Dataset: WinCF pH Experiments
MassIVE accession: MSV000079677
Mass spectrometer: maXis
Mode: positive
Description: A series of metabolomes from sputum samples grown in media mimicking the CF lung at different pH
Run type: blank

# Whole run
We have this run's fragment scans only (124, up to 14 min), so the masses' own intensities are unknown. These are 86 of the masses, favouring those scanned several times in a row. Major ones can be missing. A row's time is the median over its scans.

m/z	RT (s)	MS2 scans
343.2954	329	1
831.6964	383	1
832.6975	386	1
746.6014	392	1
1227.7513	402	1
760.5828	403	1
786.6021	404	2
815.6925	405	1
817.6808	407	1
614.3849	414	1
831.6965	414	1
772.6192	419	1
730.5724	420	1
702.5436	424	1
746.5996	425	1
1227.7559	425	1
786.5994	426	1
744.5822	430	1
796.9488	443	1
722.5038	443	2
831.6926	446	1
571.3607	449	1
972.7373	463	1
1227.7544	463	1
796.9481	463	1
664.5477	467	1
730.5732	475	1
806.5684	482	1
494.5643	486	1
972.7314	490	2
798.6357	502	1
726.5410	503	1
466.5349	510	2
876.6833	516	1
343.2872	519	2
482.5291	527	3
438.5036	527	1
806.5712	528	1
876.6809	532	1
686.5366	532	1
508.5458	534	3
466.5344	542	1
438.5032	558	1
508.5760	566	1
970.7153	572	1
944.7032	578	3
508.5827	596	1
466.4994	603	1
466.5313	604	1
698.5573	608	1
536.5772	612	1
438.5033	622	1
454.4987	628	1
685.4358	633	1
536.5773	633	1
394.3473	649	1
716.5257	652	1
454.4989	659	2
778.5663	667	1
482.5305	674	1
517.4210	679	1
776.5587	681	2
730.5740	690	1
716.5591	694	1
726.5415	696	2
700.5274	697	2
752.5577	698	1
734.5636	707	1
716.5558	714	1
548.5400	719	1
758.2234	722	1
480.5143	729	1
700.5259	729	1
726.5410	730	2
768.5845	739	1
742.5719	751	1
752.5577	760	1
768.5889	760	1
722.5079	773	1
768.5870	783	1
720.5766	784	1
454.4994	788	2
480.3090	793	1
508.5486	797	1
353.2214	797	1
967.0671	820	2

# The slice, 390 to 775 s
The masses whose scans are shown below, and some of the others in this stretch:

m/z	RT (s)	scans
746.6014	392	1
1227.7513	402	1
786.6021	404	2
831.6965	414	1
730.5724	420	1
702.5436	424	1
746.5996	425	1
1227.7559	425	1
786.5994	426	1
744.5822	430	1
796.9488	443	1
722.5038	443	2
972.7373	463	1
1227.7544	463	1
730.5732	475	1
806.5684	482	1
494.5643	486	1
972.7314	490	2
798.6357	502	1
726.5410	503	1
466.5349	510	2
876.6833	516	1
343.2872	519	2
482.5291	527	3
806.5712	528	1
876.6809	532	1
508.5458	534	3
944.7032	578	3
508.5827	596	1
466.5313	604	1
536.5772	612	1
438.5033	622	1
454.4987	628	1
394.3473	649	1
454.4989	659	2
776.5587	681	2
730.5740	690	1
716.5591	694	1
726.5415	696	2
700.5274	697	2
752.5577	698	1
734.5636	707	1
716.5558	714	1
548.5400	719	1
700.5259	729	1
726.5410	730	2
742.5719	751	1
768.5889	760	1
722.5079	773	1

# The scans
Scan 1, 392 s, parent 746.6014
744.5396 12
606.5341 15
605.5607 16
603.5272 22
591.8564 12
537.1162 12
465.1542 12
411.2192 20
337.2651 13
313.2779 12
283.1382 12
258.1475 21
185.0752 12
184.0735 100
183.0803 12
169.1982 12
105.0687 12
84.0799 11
ether phosphatidylcholine; PC O-34:1; C42H84NO7P; [M+H]+.
Assigned peaks:
- 605.5607 C36H78O4P+
- 313.2779 C22H35N+•
- 183.0803 C13H11O+
- 105.0687 C8H9+
- 84.0799 C5H10N+

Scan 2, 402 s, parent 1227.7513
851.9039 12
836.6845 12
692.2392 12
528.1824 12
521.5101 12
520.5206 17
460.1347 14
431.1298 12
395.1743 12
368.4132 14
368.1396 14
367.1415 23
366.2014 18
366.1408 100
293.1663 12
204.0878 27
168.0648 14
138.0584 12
Ion formula probably C60H111N2O23+. A better scan would help confirm this. Confidence 0.73.
Assigned peaks:
- 836.6845 C46H94NO11+
- 460.1347 C33H18NO2+
- 395.1743 C26H23N2O2+
- 368.1396 C25H20O3+•
- 366.1408 C14H24NO10+
- 293.1663 C19H21N2O+
- 204.0878 C8H14NO5+
- 168.0648 C8H10NO3+
Chance of each structure for C60H110N2O23 [M+H]+:
- Gb4Cer d18:1/16:0, CCCCCCCCCCCCCC=CC(O)C(COC1OC(CO)C(OC2OC(CO)C(OC3OC(CO)C(O)C(OC4OC(CO)C(O)C(O)C4NC(C)=O)C3O)C(O)C2O)C(O)C1O)NC(=O)CCCCCCCCCCCCCCC 0.09
- Gb4Cer d18:0/16:1, CCCCCCC=CCCCCCCCC(=O)NC(COC1OC(CO)C(OC2OC(CO)C(OC3OC(CO)C(O)C(OC4OC(CO)C(O)C(O)C4NC(C)=O)C3O)C(O)C2O)C(O)C1O)C(O)CCCCCCCCCCCCCCC 0.06
- GA1 d18:1/16:0, CCCCCCCCCCCCCC=CC(O)C(COC1OC(CO)C(OC2OC(CO)C(OC3OC(CO)C(O)C(OC4OC(CO)C(O)C(O)C4O)C3NC(C)=O)C(O)C2O)C(O)C1O)NC(=O)CCCCCCCCCCCCCCC 0.05
- GA1 d20:0/14:1, CCCCC=CCCCCCCCC(=O)NC(COC1OC(CO)C(OC2OC(CO)C(OC3OC(CO)C(O)C(OC4OC(CO)C(O)C(O)C4O)C3NC(C)=O)C(O)C2O)C(O)C1O)C(O)CCCCCCCCCCCCCCCCC 0.03
- none of these 0.77

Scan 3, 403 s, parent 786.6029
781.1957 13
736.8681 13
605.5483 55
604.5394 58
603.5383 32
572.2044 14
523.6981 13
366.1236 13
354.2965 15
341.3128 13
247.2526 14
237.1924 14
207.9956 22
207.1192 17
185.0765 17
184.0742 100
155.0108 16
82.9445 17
Lipid: PC 36:2 (C44H84NO8P, [M+H]+).
Assigned peaks:
- 605.5483 C39H73O4+
- 604.5394 C35H75NO4P+
- 155.0108 C3H8O5P+

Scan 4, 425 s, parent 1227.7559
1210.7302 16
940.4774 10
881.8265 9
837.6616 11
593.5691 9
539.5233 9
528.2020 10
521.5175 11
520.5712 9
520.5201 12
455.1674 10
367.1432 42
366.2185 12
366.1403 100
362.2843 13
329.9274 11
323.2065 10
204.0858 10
Ion formula probably C60H111N2O23+. Confidence 0.74. Likely class: Sphingolipids.
Assigned peaks:
- 1210.7302 C60H108NO23+ (NH3 lost)
- 940.4774 C43H74NO21+
- 837.6616 C46H93O12+
- 366.2185 C24H30O3+•
- 366.1403 C14H24NO10+
- 362.2843 C26H36N+
- 323.2065 C15H31O7+
- 204.0858 C8H14NO5+
Chance of each structure for C60H110N2O23 [M+H]+:
- Gb4Cer d18:1/16:0, CCCCCCCCCCCCCC=CC(O)C(COC1OC(CO)C(OC2OC(CO)C(OC3OC(CO)C(O)C(OC4OC(CO)C(O)C(O)C4NC(C)=O)C3O)C(O)C2O)C(O)C1O)NC(=O)CCCCCCCCCCCCCCC 0.13
- Gb4Cer d18:0/16:1, CCCCCCC=CCCCCCCCC(=O)NC(COC1OC(CO)C(OC2OC(CO)C(OC3OC(CO)C(O)C(OC4OC(CO)C(O)C(O)C4NC(C)=O)C3O)C(O)C2O)C(O)C1O)C(O)CCCCCCCCCCCCCCC 0.12
- GA1 d18:1/16:0, CCCCCCCCCCCCCC=CC(O)C(COC1OC(CO)C(OC2OC(CO)C(OC3OC(CO)C(O)C(OC4OC(CO)C(O)C(O)C4O)C3NC(C)=O)C(O)C2O)C(O)C1O)NC(=O)CCCCCCCCCCCCCCC 0.08
- GA1 d20:0/14:1, CCCCC=CCCCCCCCC(=O)NC(COC1OC(CO)C(OC2OC(CO)C(OC3OC(CO)C(O)C(OC4OC(CO)C(O)C(O)C4O)C3NC(C)=O)C(O)C2O)C(O)C1O)C(O)CCCCCCCCCCCCCCCCC 0.05
- none of these 0.62

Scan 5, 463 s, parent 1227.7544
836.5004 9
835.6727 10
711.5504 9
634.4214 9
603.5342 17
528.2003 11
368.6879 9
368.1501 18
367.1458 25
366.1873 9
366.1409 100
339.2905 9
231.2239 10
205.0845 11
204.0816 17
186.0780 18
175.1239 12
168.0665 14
Ion C60H111N2O23+, likely [M+H]+ of C60H110N2O23; structure open. Confidence 0.74.
Assigned peaks:
- 836.5004 C41H74NO16+
- 835.6727 C49H91N2O8+
- 711.5504 C40H75N2O8+
- 368.1501 C21H22NO5+
- 366.1409 C14H24NO10+
- 339.2905 C21H39O3+
- 205.0845 C12H13O3+
- 204.0816 C15H10N+
- 186.0780 C11H10N2O+•
- 175.1239 C11H15N2+
Chance of each structure for C60H110N2O23 [M+H]+:
- GA1 d18:1/16:0, CCCCCCCCCCCCCC=CC(O)C(COC1OC(CO)C(OC2OC(CO)C(OC3OC(CO)C(O)C(OC4OC(CO)C(O)C(O)C4O)C3NC(C)=O)C(O)C2O)C(O)C1O)NC(=O)CCCCCCCCCCCCCCC 0.12
- Gb4Cer d18:1/16:0, CCCCCCCCCCCCCC=CC(O)C(COC1OC(CO)C(OC2OC(CO)C(OC3OC(CO)C(O)C(OC4OC(CO)C(O)C(O)C4NC(C)=O)C3O)C(O)C2O)C(O)C1O)NC(=O)CCCCCCCCCCCCCCC 0.12
- GA1 d18:0/28:5, CCCCCCC=CCCCCCCCC(=O)NC(COC1OC(CO)C(OC2OC(CO)C(OC3OC(CO)C(O)C(OC4OC(CO)C(O)C(O)C4O)C3NC(C)=O)C(O)C2O)C(O)C1O)C(O)CCCCCCCCCCCCCCC 0.06
- GA1 d18:0/32:6, CCCCCCCCCC=CCCCCC(=O)NC(COC1OC(CO)C(OC2OC(CO)C(OC3OC(CO)C(O)C(OC4OC(CO)C(O)C(O)C4O)C3NC(C)=O)C(O)C2O)C(O)C1O)C(O)CCCCCCCCCCCCCCC 0.04
- GA1 d20:0/14:1, CCCCC=CCCCCCCCC(=O)NC(COC1OC(CO)C(OC2OC(CO)C(OC3OC(CO)C(O)C(OC4OC(CO)C(O)C(O)C4O)C3NC(C)=O)C(O)C2O)C(O)C1O)C(O)CCCCCCCCCCCCCCCCC 0.04
- none of these 0.62

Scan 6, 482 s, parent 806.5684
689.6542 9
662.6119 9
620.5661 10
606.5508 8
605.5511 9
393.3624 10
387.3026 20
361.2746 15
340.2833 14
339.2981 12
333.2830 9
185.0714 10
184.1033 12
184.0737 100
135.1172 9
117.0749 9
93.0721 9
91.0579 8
Probably PC 38:6, C46H80NO8P, as [M+H]+. Confidence 0.74.
Assigned peaks:
- 605.5511 C39H73O4+
- 361.2746 C23H37O3+
- 340.2833 C20H38NO3+
- 135.1172 C10H15+

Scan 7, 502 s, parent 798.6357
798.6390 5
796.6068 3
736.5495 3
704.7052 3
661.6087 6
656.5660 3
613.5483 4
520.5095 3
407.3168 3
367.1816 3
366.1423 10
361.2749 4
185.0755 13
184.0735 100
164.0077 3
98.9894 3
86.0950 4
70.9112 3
[M+H]+ of PC O-38:3, C46H88NO7P (rule-based lipid annotation). Sum composition; the individual chains are not resolved.
Assigned peaks:
- 798.6390 precursor
- 661.6087 C43H81O4+

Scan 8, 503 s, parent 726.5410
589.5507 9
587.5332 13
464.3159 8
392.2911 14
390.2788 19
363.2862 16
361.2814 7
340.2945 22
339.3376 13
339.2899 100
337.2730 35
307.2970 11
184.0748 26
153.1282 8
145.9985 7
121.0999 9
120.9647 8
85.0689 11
Composition C41H77NO7P+; not identified further. Confidence 0.99. Likely class: Glycerophospholipids.
Assigned peaks:
- 464.3159 C23H47NO6P+
- 392.2911 C20H43NO4P+
- 339.2899 C21H39O3+
- 337.2730 C21H37O3+
- 153.1282 C10H17O+

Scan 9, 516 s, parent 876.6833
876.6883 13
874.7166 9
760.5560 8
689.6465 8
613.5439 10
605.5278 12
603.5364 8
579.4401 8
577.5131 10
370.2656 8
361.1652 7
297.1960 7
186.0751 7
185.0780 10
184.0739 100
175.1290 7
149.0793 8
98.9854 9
Lipid: PC O-44:6 (C52H94NO7P, [M+H]+). Sum composition; the individual chains are not resolved.
Assigned peaks:
- 876.6883 precursor
- 186.0751 C8H12NO4+

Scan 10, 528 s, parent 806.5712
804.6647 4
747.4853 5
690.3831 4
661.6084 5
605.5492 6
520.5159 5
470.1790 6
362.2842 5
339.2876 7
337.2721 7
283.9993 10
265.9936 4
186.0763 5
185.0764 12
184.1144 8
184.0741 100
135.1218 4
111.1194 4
Probably PC 38:6, C46H80NO8P, as [M+H]+. Confidence 0.74.
Assigned peaks:
- 661.6084 C43H81O4+
- 605.5492 C39H73O4+
- 362.2842 C26H36N+
- 339.2876 C21H39O3+
- 337.2721 C21H37O3+

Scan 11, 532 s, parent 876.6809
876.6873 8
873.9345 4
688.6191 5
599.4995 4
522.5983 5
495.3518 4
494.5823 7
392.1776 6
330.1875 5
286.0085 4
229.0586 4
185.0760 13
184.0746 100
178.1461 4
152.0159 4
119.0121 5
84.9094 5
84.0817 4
[M+H]+ of PC O-44:6, C52H94NO7P (rule-based lipid annotation). Sum composition; the individual chains are not resolved.
Assigned peaks:
- 876.6873 precursor
- 599.4995 C39H67O4+
- 522.5983 C36H76N+

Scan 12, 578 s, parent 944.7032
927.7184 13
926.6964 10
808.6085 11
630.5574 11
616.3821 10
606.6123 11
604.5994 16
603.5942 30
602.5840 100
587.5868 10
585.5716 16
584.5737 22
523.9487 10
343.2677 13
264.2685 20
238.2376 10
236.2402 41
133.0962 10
Lipid Hex2Cer 40:2;O2 (C52H97NO13, [M+H]+); chains and positions are not fixed. Confidence 0.93.
Assigned peaks:
- 926.6964 C52H96NO12+ (H2O lost)
- 808.6085 C43H86NO12+
- 630.5574 C41H74O4+•
- 616.3821 C32H56O11+•
- 606.6123 C44H78+•
- 604.5994 C40H78NO2+
- 602.5840 C40H76NO2+
- 584.5737 C40H74NO+
- 264.2685 C18H34N+

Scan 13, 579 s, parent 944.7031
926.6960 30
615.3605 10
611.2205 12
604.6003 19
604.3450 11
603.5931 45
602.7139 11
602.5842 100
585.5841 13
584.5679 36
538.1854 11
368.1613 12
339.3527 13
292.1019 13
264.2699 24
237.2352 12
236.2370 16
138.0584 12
Ion C52H98NO13+, likely [M+H]+ of C52H97NO13; structure open. Confidence 0.97. Likely class: Sphingolipids.
Assigned peaks:
- 926.6960 C52H96NO12+ (H2O lost)
- 615.3605 C31H53NO11+•
- 604.6003 C40H78NO2+
- 604.3450 C30H52O12+•
- 602.5842 C40H76NO2+
- 368.1613 C22H24O5+•
- 292.1019 C11H18NO8+
- 264.2699 C18H34N+
- 236.2370 C16H30N+

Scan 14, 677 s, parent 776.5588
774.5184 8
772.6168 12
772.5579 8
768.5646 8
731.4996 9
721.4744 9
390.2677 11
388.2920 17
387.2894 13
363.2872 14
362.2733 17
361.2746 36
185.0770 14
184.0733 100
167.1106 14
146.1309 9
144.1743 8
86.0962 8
Ion formula probably C45H79NO7P+. Confidence 0.74. Likely class: Glycerophospholipids.
Assigned peaks:
- 731.4996 C43H72O7P+ (C2H7N lost)
- 387.2894 C25H39O3+
- 363.2872 C23H39O3+
- 361.2746 C23H37O3+
- 144.1743 C9H22N+
- 86.0962 C5H12N+

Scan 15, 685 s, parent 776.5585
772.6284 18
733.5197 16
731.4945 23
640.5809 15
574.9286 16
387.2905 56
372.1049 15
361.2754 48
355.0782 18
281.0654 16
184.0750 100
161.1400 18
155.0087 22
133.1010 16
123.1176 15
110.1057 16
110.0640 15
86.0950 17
Ion formula probably C45H79NO7P+.
Assigned peaks:
- 733.5197 C43H74O7P+ (C2H5N lost)
- 387.2905 C25H39O3+
- 133.1010 C10H13+
- 123.1176 C9H15+

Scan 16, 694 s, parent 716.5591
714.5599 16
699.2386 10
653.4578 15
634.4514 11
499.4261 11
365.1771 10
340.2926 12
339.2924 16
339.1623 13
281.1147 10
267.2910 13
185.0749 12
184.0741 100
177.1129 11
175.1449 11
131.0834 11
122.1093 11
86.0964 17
[M+H]+ of PC O-32:2, C40H78NO7P (rule-based lipid annotation).
Assigned peaks:
- 499.4261 C30H60O3P+
- 339.2924 C24H37N+•
- 281.1147 C11H22O6P+
- 86.0964 C5H12N+

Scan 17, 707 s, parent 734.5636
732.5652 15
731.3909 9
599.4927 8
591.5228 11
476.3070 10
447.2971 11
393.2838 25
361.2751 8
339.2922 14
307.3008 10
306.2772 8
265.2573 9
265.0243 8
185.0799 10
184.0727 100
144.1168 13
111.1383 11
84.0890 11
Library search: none. Formula candidates: C40H82NO6P2+ 0.13.

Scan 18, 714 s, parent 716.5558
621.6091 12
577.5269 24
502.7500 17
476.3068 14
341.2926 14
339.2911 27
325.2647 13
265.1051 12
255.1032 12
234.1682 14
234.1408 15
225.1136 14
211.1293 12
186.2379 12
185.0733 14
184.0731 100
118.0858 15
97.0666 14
Level 3: PC O-32:2 | C40H78NO7P | [M+H]+.
Assigned peaks:
- 234.1682 C11H24NO4+
- 118.0858 C5H12NO2+

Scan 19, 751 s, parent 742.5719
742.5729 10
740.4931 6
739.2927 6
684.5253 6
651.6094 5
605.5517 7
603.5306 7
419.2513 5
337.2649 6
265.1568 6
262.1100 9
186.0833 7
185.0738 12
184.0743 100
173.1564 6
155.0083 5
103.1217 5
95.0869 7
ether phosphatidylcholine; PC O-34:3; C42H80NO7P; [M+H]+.
Assigned peaks:
- 742.5729 precursor
- 605.5517 C39H73O4+
- 603.5306 C39H71O4+

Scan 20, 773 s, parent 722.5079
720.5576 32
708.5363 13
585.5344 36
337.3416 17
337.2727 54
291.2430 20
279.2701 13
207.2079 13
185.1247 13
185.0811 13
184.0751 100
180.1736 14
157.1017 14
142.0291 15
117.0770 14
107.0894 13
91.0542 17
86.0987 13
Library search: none. No formula scored well. Fragments with one fitting formula: 157.1017 C12H13+, 91.0542 C7H7+.

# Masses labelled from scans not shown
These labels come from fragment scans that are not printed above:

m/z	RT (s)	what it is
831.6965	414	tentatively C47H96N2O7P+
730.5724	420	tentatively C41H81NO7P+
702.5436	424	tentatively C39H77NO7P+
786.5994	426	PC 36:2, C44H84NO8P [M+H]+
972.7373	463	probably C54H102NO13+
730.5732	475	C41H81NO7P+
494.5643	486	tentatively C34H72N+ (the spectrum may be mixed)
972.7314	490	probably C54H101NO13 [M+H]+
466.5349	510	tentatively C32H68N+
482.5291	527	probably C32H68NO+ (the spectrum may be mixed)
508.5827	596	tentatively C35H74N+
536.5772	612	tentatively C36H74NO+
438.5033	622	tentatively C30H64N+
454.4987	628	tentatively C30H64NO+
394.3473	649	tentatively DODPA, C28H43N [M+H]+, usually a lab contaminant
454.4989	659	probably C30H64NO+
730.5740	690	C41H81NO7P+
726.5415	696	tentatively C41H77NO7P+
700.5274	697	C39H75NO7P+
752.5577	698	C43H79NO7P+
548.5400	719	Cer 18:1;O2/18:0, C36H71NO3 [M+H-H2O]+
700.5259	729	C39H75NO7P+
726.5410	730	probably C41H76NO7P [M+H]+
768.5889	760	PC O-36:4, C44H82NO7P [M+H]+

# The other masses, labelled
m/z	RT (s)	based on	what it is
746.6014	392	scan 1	PC O-34:1, C42H84NO7P [M+H]+
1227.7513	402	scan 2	tentatively C60H111N2O23+
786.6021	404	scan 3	PC 36:2, C44H84NO8P [M+H]+
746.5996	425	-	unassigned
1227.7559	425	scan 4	tentatively C60H111N2O23+
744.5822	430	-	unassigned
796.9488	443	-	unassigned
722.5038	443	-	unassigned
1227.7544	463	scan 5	probably C60H110N2O23 [M+H]+
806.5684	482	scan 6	likely PC 38:6, C46H80NO8P [M+H]+
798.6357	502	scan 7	PC O-38:3, C46H88NO7P [M+H]+
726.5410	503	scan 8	C41H77NO7P+
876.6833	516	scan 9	PC O-44:6, C52H94NO7P [M+H]+
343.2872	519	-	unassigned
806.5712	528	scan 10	likely PC 38:6, C46H80NO8P [M+H]+
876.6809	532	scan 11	PC O-44:6, C52H94NO7P [M+H]+
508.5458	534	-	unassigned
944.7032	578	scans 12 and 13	Hex2Cer 40:2;O2, C52H97NO13 [M+H]+
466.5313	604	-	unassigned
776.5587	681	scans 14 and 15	tentatively C45H79NO7P+
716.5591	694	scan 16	PC O-32:2, C40H78NO7P [M+H]+
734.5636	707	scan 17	unassigned
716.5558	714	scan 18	PC O-32:2, C40H78NO7P [M+H]+
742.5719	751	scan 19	PC O-34:3, C42H80NO7P [M+H]+
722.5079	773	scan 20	unassigned